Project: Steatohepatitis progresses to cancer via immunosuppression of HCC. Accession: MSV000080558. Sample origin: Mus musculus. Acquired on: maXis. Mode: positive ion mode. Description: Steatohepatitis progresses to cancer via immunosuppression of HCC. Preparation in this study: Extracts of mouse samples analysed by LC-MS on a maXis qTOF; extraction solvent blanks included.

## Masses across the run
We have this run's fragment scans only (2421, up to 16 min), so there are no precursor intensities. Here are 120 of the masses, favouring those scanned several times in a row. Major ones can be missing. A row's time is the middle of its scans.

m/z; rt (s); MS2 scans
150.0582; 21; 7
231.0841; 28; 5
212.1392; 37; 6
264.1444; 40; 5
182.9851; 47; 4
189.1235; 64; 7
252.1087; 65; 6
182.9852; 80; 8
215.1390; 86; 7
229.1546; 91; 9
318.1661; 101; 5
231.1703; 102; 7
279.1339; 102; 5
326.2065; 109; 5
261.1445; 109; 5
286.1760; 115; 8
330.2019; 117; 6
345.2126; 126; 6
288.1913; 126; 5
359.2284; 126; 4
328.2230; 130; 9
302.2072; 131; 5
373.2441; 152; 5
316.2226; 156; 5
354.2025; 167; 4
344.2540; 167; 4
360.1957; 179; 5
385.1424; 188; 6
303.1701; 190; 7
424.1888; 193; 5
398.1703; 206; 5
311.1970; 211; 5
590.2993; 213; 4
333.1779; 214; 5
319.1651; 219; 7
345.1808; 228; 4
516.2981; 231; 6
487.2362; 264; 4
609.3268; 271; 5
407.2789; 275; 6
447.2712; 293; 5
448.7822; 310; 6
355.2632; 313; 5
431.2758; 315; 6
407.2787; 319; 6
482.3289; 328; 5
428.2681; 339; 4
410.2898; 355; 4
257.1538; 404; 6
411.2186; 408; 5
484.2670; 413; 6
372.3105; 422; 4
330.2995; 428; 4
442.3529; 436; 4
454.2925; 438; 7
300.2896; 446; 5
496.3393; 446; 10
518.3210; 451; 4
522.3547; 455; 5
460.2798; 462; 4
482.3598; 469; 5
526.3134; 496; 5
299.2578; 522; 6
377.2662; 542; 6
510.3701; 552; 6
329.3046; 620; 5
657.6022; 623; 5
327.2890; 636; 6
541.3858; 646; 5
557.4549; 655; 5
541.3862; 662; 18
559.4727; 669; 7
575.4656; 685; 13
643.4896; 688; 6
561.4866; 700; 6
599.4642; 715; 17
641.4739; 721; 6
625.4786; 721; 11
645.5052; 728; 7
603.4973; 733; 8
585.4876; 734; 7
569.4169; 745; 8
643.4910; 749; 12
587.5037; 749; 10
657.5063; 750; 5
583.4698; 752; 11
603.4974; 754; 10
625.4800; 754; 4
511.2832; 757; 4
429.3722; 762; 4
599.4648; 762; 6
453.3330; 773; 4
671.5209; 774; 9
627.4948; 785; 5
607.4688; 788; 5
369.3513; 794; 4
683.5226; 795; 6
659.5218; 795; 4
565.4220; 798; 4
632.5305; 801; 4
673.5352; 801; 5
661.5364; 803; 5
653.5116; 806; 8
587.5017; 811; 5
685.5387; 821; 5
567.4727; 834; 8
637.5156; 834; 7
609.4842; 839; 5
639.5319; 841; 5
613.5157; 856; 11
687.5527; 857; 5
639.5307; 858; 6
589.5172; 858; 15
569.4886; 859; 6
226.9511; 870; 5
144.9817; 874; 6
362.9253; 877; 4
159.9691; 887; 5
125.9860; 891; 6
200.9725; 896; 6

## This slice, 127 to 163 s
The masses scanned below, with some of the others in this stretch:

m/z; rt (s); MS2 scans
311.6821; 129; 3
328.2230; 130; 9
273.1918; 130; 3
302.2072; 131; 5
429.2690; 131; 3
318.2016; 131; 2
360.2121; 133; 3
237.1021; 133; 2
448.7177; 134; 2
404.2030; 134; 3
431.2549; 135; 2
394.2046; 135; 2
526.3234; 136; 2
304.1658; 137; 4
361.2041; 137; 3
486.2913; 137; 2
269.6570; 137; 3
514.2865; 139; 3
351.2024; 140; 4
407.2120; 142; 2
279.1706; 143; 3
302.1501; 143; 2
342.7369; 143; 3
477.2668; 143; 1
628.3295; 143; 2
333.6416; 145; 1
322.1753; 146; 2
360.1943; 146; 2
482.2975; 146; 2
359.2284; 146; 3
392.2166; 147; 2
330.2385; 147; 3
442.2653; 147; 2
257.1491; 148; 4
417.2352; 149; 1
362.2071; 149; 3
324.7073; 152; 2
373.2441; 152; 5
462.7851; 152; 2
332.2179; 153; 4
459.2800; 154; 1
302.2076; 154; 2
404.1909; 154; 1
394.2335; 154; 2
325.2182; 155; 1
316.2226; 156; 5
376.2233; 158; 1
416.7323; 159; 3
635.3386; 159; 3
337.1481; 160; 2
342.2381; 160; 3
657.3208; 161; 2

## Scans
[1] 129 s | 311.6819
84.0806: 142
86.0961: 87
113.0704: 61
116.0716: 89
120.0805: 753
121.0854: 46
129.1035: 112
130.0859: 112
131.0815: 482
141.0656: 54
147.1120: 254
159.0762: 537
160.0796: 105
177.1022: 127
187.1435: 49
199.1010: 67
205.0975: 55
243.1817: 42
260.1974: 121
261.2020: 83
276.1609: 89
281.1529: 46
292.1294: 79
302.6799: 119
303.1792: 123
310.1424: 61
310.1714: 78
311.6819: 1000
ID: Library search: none. No formula scored well. Small ions: 86.0961 C5H12N+, 84.0806 C5H10N+. Often a marker: 84.0806 (lysine or pipecolate immonium); isomers are possible.

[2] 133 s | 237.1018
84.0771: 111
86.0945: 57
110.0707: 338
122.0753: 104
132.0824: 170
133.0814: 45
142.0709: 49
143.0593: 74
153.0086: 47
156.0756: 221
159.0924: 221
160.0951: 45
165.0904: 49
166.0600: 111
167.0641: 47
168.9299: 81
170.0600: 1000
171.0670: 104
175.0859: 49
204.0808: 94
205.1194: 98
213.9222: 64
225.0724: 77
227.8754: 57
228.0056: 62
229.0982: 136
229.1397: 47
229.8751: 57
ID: Best ion formula, uncertain: C15H13N2O+.

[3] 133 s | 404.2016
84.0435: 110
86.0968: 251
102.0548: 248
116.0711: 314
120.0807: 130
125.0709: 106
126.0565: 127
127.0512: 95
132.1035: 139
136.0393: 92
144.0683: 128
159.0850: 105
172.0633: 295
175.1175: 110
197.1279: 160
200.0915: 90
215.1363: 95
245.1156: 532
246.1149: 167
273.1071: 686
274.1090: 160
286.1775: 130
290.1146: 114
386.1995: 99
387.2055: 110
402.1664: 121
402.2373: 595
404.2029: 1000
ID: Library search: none. No formula scored well. Small ions: 120.0807 C8H10N+, 116.0711 C5H10NO2+, 102.0548 C4H8NO2+, 86.0968 C5H12N+, 84.0435 C4H6NO+. Often a marker: 120.0807 (phenylalanine immonium), 86.0968 (leucine or isoleucine immonium), 84.0435 (glutamate or glutamine fragment); isomers are possible.

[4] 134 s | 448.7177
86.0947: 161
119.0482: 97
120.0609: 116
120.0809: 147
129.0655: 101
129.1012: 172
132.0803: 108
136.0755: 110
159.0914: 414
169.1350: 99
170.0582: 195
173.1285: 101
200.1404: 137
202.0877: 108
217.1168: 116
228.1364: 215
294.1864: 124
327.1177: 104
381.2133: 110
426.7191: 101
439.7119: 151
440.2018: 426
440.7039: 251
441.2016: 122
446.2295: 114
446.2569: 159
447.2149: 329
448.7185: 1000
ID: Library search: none. No formula scored well. Small ions: 159.0914 C10H11N2+, 132.0803 C9H10N+, 129.0655 C5H9N2O2+, 120.0809 C8H10N+. Often a marker: 159.0914 (tryptophan immonium), 120.0809 (phenylalanine immonium); isomers are possible.

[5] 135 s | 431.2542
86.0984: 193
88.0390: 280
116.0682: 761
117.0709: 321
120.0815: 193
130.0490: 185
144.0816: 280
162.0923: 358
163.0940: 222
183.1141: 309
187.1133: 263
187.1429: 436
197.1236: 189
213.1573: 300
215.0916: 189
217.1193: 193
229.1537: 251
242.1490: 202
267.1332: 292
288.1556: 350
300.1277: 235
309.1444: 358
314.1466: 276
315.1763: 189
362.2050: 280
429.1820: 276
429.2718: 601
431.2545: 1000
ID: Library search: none. No formula scored well. Small ions: 130.0490 C5H8NO3+, 120.0815 C8H10N+, 88.0390 C3H6NO2+. Often a marker: 120.0815 (phenylalanine immonium); isomers are possible.

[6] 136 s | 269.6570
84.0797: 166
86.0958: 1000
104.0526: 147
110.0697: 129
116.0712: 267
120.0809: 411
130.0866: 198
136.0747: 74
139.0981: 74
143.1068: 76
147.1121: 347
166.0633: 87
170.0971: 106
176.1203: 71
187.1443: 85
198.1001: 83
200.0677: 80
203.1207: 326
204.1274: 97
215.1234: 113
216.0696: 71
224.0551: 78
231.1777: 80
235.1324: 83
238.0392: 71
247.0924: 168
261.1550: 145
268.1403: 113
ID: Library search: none. No formula scored well.

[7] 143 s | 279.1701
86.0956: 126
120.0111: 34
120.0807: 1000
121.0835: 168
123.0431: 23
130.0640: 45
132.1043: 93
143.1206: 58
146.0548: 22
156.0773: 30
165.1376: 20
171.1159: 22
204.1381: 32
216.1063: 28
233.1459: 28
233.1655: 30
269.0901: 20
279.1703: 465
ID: Tentative: H-Phe-Leu-OH (C15H22N2O3, [M+H]+), CC(C)CC(NC(=O)C(N)Cc1ccccc1)C(=O)O, or a close isomer. Alternative with the same formula: Phenylalanylisoleucine (CCC(C)C(NC(=O)C(N)Cc1ccccc1)C(=O)O). Compound class: Carboxylic acids and derivatives.
Annotated peaks: 279.1703 C15H23N2O3+ (precursor); 233.1655 C14H21N2O+ loss of CH2O2; 120.0807 C8H10N+ loss of C7H13NO3; 86.0956 C5H12N+ loss of C10H11NO3

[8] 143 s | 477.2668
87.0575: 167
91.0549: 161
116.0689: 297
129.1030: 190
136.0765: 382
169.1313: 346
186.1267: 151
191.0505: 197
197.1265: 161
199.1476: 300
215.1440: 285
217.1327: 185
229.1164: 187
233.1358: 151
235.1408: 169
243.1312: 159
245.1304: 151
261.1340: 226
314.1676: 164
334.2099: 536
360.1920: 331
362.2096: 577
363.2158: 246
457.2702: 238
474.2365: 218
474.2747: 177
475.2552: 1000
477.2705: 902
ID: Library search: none. No formula scored well. Small ions: 136.0765 C8H10NO+, 129.1030 C6H13N2O+, 91.0549 C7H7+. Often a marker: 136.0765 (tyrosine immonium), 91.0549 (benzyl or tropylium); isomers are possible.

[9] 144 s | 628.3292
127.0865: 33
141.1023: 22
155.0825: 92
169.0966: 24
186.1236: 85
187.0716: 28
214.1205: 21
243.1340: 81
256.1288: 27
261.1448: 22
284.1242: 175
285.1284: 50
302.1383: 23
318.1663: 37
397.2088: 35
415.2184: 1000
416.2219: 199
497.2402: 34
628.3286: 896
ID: Likely formula C27H45N7O10 ([M+H]+, ion C27H46N7O10+).
Chance of each structure for C27H45N7O10 [M+H]+: 8% CCC(C)C(NC(=O)C(CCC(=O)O)NC(=O)CNC(=O)C1CCCN1C(=O)C(NC(=O)C(N)CC(N)=O)C(C)C)C(=O)O (in silico); 3% CC(C)CC(NC(=O)C(CCC(=O)O)NC(=O)CNC(=O)C1CCCN1C(=O)C(NC(=O)C(N)CC(N)=O)C(C)C)C(=O)O (in silico); 89% other
Annotated peaks: 628.3286 C27H46N7O10+ (precursor); 415.2184 C18H31N4O7+; 186.1236 C8H16N3O2+

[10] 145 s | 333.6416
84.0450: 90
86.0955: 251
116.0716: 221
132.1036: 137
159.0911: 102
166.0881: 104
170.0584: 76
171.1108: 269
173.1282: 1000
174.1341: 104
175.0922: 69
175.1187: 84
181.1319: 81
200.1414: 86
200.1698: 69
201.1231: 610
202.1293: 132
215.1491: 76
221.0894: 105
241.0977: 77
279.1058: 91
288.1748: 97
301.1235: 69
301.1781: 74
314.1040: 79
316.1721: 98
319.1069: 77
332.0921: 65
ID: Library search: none. No formula scored well. Small ions: 86.0955 C5H12N+, 84.0450 C4H6NO+. Often a marker: 86.0955 (leucine or isoleucine immonium); isomers are possible.

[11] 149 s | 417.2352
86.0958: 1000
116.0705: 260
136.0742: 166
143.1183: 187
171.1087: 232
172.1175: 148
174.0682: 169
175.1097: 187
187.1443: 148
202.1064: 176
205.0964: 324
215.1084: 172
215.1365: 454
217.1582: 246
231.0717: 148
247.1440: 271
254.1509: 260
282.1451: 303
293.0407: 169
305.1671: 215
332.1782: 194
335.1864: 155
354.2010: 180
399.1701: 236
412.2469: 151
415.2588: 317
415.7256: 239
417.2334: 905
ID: Likely formula C18H32N4O7 ([M+H]+, ion C18H33N4O7+). This scan alone may not settle the call.
Annotated peaks: 417.2334 C18H33N4O7+ (precursor); 354.2010 C17H28N3O5+ loss of CH5NO2; 282.1451 C13H20N3O4+ loss of C5H13NO3; 231.0717 C7H11N4O5+ loss of C11H22O2; 217.1582 C15H21O+; 205.0964 C11H13N2O2+; 202.1064 C9H16NO4+; 187.1443 C9H19N2O2+; 175.1097 C10H13N3+•; 174.0682 C11H10O2+•; 143.1183 C7H15N2O+; 136.0742 C6H8N4+•; 116.0705 C5H10NO2+; 86.0958 C5H12N+

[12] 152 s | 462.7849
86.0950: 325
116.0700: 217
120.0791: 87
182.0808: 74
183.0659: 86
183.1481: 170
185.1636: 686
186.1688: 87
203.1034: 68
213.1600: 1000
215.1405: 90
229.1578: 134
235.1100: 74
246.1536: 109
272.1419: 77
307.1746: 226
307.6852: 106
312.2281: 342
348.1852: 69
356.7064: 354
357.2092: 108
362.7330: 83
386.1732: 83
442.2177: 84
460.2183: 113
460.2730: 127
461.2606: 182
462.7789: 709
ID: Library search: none. No formula scored well. Small ions: 116.0700 C5H10NO2+.

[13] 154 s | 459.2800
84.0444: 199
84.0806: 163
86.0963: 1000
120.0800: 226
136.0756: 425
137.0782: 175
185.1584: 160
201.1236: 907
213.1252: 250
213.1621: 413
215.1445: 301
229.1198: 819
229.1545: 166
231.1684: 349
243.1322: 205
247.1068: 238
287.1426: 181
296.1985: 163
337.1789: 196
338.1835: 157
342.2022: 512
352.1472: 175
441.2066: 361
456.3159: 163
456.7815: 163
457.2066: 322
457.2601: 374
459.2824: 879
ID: Likely formula C21H38N4O7 ([M+H]+, ion C21H39N4O7+). This scan alone may not settle the call.
Annotated peaks: 459.2824 C21H39N4O7+ (precursor); 342.2022 C16H28N3O5+ loss of C5H11NO2; 338.1835 C17H26N2O5+•; 247.1068 C13H15N2O3+; 229.1545 C11H21N2O3+; 229.1198 C13H15N3O+•; 213.1252 C13H15N3+•; 201.1236 C9H17N2O3+; 136.0756 C8H10NO+; 120.0800 C8H10N+; 86.0963 C5H12N+; 84.0806 C5H10N+; 84.0444 C4H6NO+

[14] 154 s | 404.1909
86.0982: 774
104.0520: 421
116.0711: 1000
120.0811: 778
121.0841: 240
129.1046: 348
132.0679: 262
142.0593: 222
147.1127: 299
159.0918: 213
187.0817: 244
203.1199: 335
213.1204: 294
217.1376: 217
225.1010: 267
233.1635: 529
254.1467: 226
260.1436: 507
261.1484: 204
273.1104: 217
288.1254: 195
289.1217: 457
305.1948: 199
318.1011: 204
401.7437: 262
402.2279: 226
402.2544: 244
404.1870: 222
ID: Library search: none. No formula scored well. Small ions: 159.0918 C10H11N2+, 147.1127 C6H15N2O2+, 120.0811 C8H10N+, 116.0711 C5H10NO2+. Often a marker: 159.0918 (tryptophan immonium), 120.0811 (phenylalanine immonium); isomers are possible.

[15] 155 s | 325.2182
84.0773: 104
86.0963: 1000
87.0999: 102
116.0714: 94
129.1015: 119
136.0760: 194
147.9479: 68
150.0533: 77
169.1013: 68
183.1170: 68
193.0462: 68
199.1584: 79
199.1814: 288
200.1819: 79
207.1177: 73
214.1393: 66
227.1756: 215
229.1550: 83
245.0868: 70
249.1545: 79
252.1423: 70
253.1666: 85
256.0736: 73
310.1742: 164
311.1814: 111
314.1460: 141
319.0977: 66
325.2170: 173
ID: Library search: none. No formula scored well. Small ions: 169.1013 C13H13+, 116.0714 C5H10NO2+, 86.0963 C5H12N+. Often a marker: 86.0963 (leucine or isoleucine immonium); isomers are possible.

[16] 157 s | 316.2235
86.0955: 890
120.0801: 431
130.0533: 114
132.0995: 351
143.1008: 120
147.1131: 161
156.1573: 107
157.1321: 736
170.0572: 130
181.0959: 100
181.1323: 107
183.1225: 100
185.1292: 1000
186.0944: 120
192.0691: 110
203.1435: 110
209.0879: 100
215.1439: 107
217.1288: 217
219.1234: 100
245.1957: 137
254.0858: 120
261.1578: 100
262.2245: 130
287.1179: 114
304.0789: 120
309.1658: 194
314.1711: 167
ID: Best ion formula, uncertain: C15H30N3O4+. This scan alone may not settle the call.

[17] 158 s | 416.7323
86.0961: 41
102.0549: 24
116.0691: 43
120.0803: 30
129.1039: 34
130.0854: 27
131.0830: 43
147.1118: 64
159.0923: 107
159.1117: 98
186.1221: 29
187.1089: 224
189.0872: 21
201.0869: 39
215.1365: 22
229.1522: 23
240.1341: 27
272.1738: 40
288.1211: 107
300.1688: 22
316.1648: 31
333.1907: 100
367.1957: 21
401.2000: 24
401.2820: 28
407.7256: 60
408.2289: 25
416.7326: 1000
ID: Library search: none. No formula scored well. Small ions: 147.1118 C6H15N2O2+, 120.0803 C8H10N+, 102.0549 C4H8NO2+, 86.0961 C5H12N+. Often a marker: 86.0961 (leucine or isoleucine immonium); isomers are possible.

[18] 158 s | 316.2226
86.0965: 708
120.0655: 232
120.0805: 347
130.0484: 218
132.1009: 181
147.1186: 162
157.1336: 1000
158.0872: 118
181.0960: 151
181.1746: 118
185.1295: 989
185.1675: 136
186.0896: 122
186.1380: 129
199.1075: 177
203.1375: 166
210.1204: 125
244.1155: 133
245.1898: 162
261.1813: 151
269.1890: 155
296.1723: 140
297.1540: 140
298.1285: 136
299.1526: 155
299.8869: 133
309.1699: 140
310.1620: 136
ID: Best ion formula, uncertain: C15H30N3O4+.

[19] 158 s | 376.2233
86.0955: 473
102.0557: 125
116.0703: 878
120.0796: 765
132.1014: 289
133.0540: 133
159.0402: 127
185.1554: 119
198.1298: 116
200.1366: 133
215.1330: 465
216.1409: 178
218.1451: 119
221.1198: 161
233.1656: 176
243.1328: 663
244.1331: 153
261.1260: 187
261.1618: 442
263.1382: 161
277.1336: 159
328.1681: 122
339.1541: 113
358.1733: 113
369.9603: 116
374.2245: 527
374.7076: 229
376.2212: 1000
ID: Likely formula C20H29N3O4 ([M+H]+, ion C20H30N3O4+).

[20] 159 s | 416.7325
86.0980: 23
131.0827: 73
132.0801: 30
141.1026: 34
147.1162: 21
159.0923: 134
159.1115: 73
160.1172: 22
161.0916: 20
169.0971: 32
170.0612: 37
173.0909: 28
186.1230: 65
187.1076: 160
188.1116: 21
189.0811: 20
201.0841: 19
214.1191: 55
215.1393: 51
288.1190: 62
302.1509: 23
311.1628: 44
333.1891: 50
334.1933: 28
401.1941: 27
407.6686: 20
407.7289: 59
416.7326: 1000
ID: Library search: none. No formula scored well. Small ions: 161.0916 C6H13N2O3+, 147.1162 C11H15+, 141.1026 C7H13N2O+, 132.0801 C9H10N+.

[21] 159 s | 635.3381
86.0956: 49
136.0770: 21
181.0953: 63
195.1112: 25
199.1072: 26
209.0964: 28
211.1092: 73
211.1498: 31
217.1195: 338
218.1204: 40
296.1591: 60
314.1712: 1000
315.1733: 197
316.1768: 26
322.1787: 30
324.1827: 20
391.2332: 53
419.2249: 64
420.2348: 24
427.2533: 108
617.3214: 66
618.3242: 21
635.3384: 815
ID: Likely formula C30H46N6O9 ([M+H]+, ion C30H47N6O9+).
Chance of each structure for C30H46N6O9 [M+H]+: 13% CC(C)CC(NC(=O)C1CCCN1C(=O)C1CCC(=O)N1)C(=O)N1CCCC1C(=O)N1CCCC1C(=O)NC(C(=O)O)C(C)O (in silico); 3% CCC(C)C(NC(=O)C1CCCN1C(=O)C1CCC(=O)N1)C(=O)N1CCCC1C(=O)N1CCCC1C(=O)NC(C(=O)O)C(C)O (in silico); 84% other
Annotated peaks: 635.3384 C30H47N6O9+ (precursor); 314.1712 C14H24N3O5+; 217.1195 C10H13N6+; 86.0956 C5H12N+

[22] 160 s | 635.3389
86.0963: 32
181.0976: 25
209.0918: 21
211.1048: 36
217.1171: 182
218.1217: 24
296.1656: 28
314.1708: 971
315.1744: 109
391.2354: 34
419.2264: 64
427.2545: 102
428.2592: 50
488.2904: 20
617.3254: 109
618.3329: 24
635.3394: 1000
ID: Likely formula C30H46N6O9 ([M+H]+, ion C30H47N6O9+).
Annotated peaks: 635.3394 C30H47N6O9+ (precursor); 617.3254 C30H45N6O8+ loss of H2O; 427.2545 C20H35N4O6+; 314.1708 C14H24N3O5+; 217.1171 C9H17N2O4+

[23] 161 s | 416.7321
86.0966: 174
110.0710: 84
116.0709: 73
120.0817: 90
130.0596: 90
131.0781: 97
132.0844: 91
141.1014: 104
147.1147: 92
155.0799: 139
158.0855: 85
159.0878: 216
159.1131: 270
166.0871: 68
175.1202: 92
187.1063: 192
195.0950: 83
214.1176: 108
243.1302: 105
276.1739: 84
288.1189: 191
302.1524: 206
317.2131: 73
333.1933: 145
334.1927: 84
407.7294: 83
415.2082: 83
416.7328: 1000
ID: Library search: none. No formula scored well. Small ions: 166.0871 C9H12NO2+, 116.0709 C5H10NO2+, 86.0966 C5H12N+. Often a marker: 86.0966 (leucine or isoleucine immonium); isomers are possible.

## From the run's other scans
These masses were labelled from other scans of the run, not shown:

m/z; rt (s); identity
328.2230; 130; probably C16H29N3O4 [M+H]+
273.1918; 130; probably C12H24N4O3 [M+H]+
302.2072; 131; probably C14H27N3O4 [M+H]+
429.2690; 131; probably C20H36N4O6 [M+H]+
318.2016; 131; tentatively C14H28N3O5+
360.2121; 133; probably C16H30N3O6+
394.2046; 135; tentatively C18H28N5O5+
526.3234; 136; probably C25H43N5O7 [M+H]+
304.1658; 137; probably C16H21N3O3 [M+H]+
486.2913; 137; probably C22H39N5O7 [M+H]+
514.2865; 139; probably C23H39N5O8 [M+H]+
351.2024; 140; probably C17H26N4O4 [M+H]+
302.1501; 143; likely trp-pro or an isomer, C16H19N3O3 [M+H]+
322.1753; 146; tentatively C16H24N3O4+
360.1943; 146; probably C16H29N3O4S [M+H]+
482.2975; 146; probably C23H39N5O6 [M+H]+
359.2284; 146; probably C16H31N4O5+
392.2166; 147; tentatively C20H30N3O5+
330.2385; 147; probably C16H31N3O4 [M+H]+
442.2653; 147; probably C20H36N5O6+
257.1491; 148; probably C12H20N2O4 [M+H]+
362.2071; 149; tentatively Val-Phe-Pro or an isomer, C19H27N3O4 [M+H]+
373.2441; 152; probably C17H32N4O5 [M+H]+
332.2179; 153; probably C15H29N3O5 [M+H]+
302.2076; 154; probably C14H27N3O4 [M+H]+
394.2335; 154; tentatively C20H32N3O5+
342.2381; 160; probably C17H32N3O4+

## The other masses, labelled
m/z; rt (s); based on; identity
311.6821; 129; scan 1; unknown
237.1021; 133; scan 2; tentatively C15H13N2O+
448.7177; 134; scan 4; unknown
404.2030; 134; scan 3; unknown
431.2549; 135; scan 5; unknown
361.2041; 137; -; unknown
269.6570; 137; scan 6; unknown
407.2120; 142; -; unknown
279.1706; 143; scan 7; tentatively H-Phe-Leu-OH or an isomer, C15H22N2O3 [M+H]+
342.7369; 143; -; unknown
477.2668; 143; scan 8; unknown
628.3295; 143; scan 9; probably C27H45N7O10 [M+H]+
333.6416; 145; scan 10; unknown
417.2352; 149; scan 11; probably C18H32N4O7 [M+H]+
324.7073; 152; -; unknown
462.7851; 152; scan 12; unknown
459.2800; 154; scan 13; probably C21H38N4O7 [M+H]+
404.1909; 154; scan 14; unknown
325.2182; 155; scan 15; unknown
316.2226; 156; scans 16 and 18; tentatively C15H30N3O4+
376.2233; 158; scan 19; probably C20H29N3O4 [M+H]+
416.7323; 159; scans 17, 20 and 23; unknown
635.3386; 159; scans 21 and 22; probably C30H46N6O9 [M+H]+
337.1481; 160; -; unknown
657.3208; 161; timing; probably [M+Na]+ of the molecule that gives 635.3386 (C30H46N6O9)

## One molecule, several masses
- At 159 s, 2 masses probably come from one molecule, C30H46N6O9: 635.3386 [M+H]+ and 657.3208 [M+Na]+.